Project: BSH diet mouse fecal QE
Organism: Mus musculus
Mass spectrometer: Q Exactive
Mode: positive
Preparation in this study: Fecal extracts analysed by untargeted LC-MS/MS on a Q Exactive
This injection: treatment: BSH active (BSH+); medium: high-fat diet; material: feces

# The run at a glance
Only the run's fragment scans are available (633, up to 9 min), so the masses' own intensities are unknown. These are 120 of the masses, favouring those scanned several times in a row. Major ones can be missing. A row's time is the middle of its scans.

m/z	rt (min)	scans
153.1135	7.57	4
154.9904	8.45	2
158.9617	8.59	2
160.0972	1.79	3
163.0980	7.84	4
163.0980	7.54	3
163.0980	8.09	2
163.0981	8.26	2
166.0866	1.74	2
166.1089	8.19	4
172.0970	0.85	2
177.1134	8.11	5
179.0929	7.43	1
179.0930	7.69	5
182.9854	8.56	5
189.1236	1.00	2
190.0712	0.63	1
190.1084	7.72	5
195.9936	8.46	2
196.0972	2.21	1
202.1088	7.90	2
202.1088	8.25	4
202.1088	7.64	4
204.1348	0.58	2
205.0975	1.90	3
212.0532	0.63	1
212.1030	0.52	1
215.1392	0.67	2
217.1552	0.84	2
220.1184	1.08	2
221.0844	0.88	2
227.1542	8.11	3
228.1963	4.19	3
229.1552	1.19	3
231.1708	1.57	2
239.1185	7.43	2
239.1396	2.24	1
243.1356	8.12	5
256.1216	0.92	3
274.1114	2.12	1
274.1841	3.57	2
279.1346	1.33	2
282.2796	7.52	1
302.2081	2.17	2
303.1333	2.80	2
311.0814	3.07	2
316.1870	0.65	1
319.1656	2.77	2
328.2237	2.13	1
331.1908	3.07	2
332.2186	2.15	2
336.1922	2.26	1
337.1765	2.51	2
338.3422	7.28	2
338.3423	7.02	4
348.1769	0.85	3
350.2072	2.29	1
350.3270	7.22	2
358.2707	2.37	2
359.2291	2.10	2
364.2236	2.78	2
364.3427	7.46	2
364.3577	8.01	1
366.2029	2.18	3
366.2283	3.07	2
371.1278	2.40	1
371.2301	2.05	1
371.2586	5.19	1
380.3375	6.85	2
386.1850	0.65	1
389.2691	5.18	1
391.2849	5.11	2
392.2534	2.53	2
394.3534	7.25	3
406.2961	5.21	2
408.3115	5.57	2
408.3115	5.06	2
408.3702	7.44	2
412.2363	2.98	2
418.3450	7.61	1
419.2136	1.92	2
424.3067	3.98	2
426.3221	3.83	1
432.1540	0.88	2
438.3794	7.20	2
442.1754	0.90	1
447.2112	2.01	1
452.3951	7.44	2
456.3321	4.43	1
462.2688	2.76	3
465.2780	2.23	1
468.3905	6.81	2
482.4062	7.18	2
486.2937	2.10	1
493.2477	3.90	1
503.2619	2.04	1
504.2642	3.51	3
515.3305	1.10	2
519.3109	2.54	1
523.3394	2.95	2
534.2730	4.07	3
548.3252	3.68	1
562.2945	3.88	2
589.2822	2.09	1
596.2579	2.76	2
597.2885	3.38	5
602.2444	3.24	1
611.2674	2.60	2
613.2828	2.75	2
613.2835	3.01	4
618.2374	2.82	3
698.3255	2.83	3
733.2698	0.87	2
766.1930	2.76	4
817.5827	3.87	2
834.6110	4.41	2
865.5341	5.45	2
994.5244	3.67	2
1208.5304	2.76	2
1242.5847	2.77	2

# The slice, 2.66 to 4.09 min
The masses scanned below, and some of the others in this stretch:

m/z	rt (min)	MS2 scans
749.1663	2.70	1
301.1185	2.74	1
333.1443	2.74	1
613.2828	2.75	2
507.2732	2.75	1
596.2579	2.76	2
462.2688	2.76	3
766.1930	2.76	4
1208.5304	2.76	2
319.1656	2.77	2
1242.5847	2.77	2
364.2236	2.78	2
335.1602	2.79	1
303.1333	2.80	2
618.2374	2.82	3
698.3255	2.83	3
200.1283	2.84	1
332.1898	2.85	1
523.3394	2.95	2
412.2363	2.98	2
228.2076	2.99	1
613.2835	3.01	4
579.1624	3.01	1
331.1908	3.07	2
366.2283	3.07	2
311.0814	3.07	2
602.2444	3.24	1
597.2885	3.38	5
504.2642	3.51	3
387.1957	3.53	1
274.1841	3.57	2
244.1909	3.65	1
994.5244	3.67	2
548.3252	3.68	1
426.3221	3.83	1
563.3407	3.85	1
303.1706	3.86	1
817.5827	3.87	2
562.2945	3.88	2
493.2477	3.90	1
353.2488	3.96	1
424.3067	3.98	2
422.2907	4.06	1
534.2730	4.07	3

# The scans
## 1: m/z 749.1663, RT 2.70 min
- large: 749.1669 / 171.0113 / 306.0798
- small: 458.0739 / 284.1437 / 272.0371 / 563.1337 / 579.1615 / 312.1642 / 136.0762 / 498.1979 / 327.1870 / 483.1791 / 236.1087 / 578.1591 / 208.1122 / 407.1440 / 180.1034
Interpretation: Level 2: Acid Blue 9 | C37H36N2O9S3 | [M+H]+ | CCN(Cc1cccc(S(=O)(=O)[O-])c1)c1ccc(C(=C2C=CC(=[N+](CC)Cc3cccc(S(=O)(=O)O)c3)C=C2)c2ccccc2S(=O)(=O)O)cc1. (Benzene and substituted derivatives)

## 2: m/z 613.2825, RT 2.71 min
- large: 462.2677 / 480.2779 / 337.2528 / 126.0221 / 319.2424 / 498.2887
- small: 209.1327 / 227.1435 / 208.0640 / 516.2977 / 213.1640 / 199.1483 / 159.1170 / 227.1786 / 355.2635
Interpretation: Assigned ions: 227.1435 C16H19O+, 126.0221 C2H8NO3S+. Composition C26H49N2O10S2+; not identified further. Estimated probability 0.97. Likely class: Steroids and steroid derivatives.

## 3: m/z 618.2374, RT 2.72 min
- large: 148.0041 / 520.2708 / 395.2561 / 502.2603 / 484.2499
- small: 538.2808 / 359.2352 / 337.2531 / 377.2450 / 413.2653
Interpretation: Mass differences fit SO3 to 538.2808. Peaks explained: 538.2808 C26H45NNaO7S+, 520.2708 C26H43NNaO6S+. [M+Na]+ of C26H45NO10S2; a weak lead is 3-Sulfocholyltaurine, CC(CCC(=O)NCCS(=O)(=O)O)C1CCC2C3C(O)CC4CC(OS(=O)(=O)O)CCC4(C)C3CC(O)C12C or something close to it. Estimated probability 0.52. Likely class: Steroids and steroid derivatives.
Candidates for C26H45NO10S2 [M+Na]+, with the chance of each:
3-Sulfocholyltaurine, CC(CCC(=O)NCCS(=O)(=O)O)C1CCC2C3C(O)CC4CC(OS(=O)(=O)O)CCC4(C)C3CC(O)C12C, p=14%
CC(CCC(=O)NCCS(=O)(=O)O)C1CCC2C3C(OS(=O)(=O)O)CC4CC(O)CCC4(C)C3CC(O)C12C, p=9%
CC(CCC(=O)NCCS(=O)(=O)O)C1CCC2C3C(OS(=O)(=O)O)C(O)C4CC(O)CCC4(C)C3CCC12C, p=7%
something else, p=70%

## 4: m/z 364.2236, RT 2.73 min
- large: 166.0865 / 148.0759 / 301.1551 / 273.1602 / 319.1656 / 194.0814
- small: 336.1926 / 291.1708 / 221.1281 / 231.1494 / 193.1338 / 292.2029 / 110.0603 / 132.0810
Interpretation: Mass differences fit C2H4 to 336.1926, C2H7N to 319.1656, C3H9NO2 to 273.1602. Ranked ion formulas (unconfirmed): C19H30N3O4+ 0.76. The first would be C19H29N3O4 as [M+H]+. Under C19H30N3O4+: fragment formulas: 301.1551 C17H21N2O3+, 273.1602 C16H21N2O2+, 166.0865 C9H12NO2+, 148.0759 C9H10NO+. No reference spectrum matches.

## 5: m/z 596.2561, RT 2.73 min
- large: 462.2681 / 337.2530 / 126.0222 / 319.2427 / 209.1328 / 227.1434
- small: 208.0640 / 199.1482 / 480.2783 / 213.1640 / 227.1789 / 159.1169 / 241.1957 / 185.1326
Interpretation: Assigned product ions: 337.2530 C24H33O+, 319.2427 C24H31+, 126.0222 C2H8NO3S+. Composition C26H46NO10S2+; not identified further. Estimated probability 0.97. Likely class: Steroids and steroid derivatives.

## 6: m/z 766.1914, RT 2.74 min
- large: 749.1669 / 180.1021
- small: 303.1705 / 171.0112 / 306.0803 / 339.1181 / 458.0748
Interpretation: Appears at about the same time as scan 1, and together they fit one molecule, C37H36N2O9S3, as [M+H]+ there and [M+NH4]+ here. Mass differences fit NH3 to 749.1669. Fragments: 749.1669 C37H37N2O9S3+, 303.1705 C17H23N2O3+, 180.1021 C10H14NO2+, 171.0112 C7H7O3S+. Tentatively Acid Blue 9, CCN(Cc1cccc(S(=O)(=O)O)c1)c1ccc(C(=C2C=CC(=[N+](CC)Cc3cccc(S(=O)(=O)[O-])c3)C=C2)c2ccccc2S(=O)(=O)O)cc1 (C37H36N2O9S3, [M+NH4]+). Estimated probability 0.59. Likely class: Benzene and substituted derivatives.
Candidates for C37H36N2O9S3 [M+NH4]+, with the chance of each:
Acid Blue 9, CCN(Cc1cccc(S(=O)(=O)O)c1)c1ccc(C(=C2C=CC(=[N+](CC)Cc3cccc(S(=O)(=O)[O-])c3)C=C2)c2ccccc2S(=O)(=O)O)cc1, p=59%
C.I. Acid Green 5, CCN(Cc1cccc(S(=O)(=O)O)c1)c1ccc(C(=C2C=CC(=[N+](CC)Cc3cccc(S(=O)(=O)[O-])c3)C=C2)c2ccc(S(=O)(=O)O)cc2)cc1, p=8%
CCN(Cc1ccccc1S(=O)(=O)O)c1ccc(C(=C2C=CC(=[N+](CC)Cc3ccccc3S(=O)(=O)O)C=C2)c2ccccc2S(=O)(=O)[O-])cc1, p=7%
CCN(Cc1ccc(S(=O)(=O)O)cc1)c1ccc(C(=C2C=CC(=[N+](CC)Cc3ccc(S(=O)(=O)O)cc3)C=C2)c2ccccc2S(=O)(=O)[O-])cc1, p=4%
something else, p=22%

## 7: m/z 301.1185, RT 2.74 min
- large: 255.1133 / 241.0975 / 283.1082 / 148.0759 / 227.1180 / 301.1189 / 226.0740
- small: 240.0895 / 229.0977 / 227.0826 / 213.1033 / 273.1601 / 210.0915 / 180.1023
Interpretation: Assigned ions: 255.1133 C15H15N2O2+, 241.0975 C14H13N2O2+. Composition C16H17N2O4+; not identified further. Estimated probability 1.00.

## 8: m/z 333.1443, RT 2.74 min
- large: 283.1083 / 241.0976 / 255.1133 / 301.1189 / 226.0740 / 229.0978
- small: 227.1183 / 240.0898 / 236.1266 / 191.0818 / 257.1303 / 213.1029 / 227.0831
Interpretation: Fragments: 301.1189 C16H17N2O4+, 283.1083 C16H15N2O3+, 255.1133 C15H15N2O2+, 241.0976 C14H13N2O2+. Likely formula C17H20N2O5 ([M+H]+, ion C17H21N2O5+). Estimated probability 0.94.

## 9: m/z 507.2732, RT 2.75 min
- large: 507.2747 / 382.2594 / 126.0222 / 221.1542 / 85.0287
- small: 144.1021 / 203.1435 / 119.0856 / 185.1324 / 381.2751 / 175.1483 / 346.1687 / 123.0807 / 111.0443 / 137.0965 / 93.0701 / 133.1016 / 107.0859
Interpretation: Fragment formulas: 382.2594 C21H36NO5+, 221.1542 C14H21O2+, 126.0222 C2H8NO3S+, 85.0287 C4H5O2+. Likely formula C23H42N2O8S ([M+H]+, ion C23H43N2O8S+). Estimated probability 0.76.
Candidates for C23H42N2O8S [M+H]+, with the chance of each:
C[N+](C)(C)CC(CC(=O)[O-])OC(=O)CCCCCCCC=CCCCC(=O)NCCS(=O)(=O)O (in silico), p=11%
something else, p=89%

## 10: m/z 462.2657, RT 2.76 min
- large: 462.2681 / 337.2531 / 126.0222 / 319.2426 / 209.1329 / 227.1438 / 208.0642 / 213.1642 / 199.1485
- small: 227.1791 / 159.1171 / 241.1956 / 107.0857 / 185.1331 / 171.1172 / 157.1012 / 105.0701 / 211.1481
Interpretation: Peaks explained: 337.2531 C24H33O+, 126.0222 C2H8NO3S+. Ion formula probably C26H40NO4S+. Possibly formed in the source. Estimated probability 0.64.

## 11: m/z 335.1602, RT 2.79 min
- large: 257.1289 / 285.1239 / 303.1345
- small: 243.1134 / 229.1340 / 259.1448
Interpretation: Fragments: 303.1345 C16H19N2O4+, 285.1239 C16H17N2O3+, 259.1448 C15H19N2O2+, 257.1289 C15H17N2O2+, 243.1134 C14H15N2O2+, 229.1340 C14H17N2O+. Likely formula C17H22N2O5 ([M+H]+, ion C17H23N2O5+). Estimated probability 0.93.

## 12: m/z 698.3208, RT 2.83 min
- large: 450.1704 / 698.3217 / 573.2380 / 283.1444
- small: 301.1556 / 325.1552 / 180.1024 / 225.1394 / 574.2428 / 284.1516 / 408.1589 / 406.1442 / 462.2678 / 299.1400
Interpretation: Assigned ions: 573.2380 C28H37N4O7S+, 450.1704 C21H28N3O6S+, 225.1394 C15H17N2+, 180.1024 C10H14NO2+. Ion formula probably C35H48N5O8S+. Estimated probability 0.74.
Candidates for C35H47N5O8S [M+H]+, with the chance of each:
C=CC1=C(C)C(Cc2[nH]c(Cc3[nH]c(CC4NC(=O)C(CC)=C4C)c(C)c3CCC(=O)O)c(CCC(=O)NCCS(=O)(=O)O)c2C)NC1=O (in silico), p=15%
something else, p=85%

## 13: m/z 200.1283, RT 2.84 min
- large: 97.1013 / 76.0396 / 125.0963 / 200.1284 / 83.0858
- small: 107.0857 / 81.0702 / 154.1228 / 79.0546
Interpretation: Assigned ions: 97.1013 C7H13+, 76.0396 C2H6NO2+. Composition C10H18NO3+; not identified further. Estimated probability 1.00. Likely class: Carboxylic acids and derivatives.

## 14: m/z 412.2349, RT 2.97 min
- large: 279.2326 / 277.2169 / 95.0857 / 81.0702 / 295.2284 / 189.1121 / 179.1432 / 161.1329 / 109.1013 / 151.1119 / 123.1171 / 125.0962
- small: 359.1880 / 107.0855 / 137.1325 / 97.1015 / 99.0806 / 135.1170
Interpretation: Peaks explained: 95.0857 C7H11+, 81.0702 C6H9+. Ion formula probably C18H38NO7S+. Estimated probability 0.72.

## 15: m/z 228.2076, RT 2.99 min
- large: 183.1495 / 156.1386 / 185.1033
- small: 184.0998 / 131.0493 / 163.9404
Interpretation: Mass differences fit C2H7N to 183.1495. Ion formula probably C12H26N3O+. The call may need more than this one scan. Estimated probability 0.71.

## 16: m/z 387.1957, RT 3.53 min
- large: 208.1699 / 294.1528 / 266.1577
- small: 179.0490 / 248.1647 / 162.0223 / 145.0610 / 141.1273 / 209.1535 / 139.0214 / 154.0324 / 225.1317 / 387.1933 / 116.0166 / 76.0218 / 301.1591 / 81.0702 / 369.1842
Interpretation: Fragments: 294.1528 C16H24NO2S+, 266.1577 C15H24NOS+, 248.1647 C15H22NO2+, 208.1699 C13H22NO+, 162.0223 C5H8NO3S+, 145.0610 C5H9N2O3+. Ion formula probably C18H31N2O5S+. Estimated probability 0.53.

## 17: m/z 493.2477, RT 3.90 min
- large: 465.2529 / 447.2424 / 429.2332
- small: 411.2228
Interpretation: Mass differences fit CO to 465.2529, CH2O2 to 447.2424, CH2O2 + H2O to 429.2332. Ranked ion formulas (unconfirmed): C24H37N4O5S+ 0.10. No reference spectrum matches.

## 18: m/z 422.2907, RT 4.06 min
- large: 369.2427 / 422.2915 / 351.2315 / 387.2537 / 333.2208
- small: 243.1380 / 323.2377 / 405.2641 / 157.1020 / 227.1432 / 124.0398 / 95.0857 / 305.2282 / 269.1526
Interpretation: Mass differences fit H2O + NH3 to 387.2537. Peaks explained: 387.2537 C24H35O4+, 369.2427 C24H33O3+, 351.2315 C24H31O2+, 333.2208 C24H29O+. [M+NH4]+ of C24H36O5; a weak lead is 3a-7,12-diketo-cholanic-acid, CC(CCC(=O)O)C1CCC2C3C(=O)CC4CC(O)CCC4(C)C3CC(=O)C12C or something close to it. Estimated probability 0.68. Likely class: Steroids and steroid derivatives.
Candidates for C24H36O5 [M+NH4]+, with the chance of each:
3a-7,12-diketo-cholanic-acid, CC(CCC(=O)O)C1CCC2C3C(=O)CC4CC(O)CCC4(C)C3CC(=O)C12C, p=45%
something else, p=55%

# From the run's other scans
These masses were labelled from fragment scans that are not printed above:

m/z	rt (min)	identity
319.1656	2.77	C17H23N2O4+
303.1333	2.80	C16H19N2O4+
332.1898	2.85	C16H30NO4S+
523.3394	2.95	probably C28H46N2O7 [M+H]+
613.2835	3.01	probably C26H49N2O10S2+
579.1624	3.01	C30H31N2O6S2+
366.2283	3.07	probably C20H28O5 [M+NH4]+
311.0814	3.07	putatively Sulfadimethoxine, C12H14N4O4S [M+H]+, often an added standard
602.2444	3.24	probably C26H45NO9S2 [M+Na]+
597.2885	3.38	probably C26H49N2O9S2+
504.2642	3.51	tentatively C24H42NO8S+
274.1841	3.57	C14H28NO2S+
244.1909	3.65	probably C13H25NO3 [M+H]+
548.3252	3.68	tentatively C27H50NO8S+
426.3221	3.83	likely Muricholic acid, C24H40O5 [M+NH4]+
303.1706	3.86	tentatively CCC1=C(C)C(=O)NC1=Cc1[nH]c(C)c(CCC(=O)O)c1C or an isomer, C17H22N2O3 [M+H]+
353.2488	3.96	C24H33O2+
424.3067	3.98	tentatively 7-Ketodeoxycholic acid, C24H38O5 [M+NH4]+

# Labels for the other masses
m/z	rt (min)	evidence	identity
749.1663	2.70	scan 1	putatively Acid Blue 9, C37H36N2O9S3 [M+H]+, usually a lab contaminant
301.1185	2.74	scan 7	C16H17N2O4+
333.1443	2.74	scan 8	probably C17H20N2O5 [M+H]+
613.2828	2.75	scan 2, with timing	probably [M+NH4]+ of the molecule that gives 618.2374 (tentatively 3-Sulfocholyltaurine or an isomer)
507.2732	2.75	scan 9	probably C23H42N2O8S [M+H]+
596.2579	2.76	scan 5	C26H46NO10S2+
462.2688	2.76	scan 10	tentatively C26H40NO4S+
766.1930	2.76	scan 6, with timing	probably [M+NH4]+ of the molecule that gives 749.1663 (putatively Acid Blue 9), usually a lab contaminant
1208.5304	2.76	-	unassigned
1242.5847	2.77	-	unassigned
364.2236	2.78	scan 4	unassigned
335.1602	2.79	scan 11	probably C17H22N2O5 [M+H]+
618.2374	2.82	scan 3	tentatively 3-Sulfocholyltaurine or an isomer, C26H45NO10S2 [M+Na]+
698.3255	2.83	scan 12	tentatively C35H48N5O8S+
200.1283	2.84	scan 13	C10H18NO3+
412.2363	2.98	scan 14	tentatively C18H38NO7S+
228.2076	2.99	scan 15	tentatively C12H26N3O+
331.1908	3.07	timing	probably [M+H-H2O]+ of the molecule that gives 366.2283 (C20H28O5)
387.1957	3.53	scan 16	tentatively C18H31N2O5S+
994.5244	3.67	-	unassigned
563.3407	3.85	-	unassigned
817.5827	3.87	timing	probably [2M+H]+ of the molecule that gives 426.3221 (likely Muricholic acid)
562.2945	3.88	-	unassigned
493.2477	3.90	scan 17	unassigned
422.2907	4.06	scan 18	tentatively 3a-7,12-diketo-cholanic-acid or an isomer, C24H36O5 [M+NH4]+
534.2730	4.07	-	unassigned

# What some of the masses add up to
- At 2.70 min, 2 masses probably come from one molecule, putatively Acid Blue 9 (C37H36N2O9S3), usually a lab contaminant: 749.1663 [M+H]+ and 766.1930 [M+NH4]+.
- At 2.82 min, 2 masses probably come from one molecule, tentatively 3-Sulfocholyltaurine or an isomer (C26H45NO10S2): 618.2374 [M+Na]+ and 613.2828 [M+NH4]+.
- At 3.07 min, 2 masses probably come from one molecule, C20H28O5: 366.2283 [M+NH4]+ and 331.1908 [M+H-H2O]+.
- At 3.83 min, 2 masses probably come from one molecule, likely Muricholic acid (C24H40O5): 426.3221 [M+NH4]+ and 817.5827 [2M+H]+.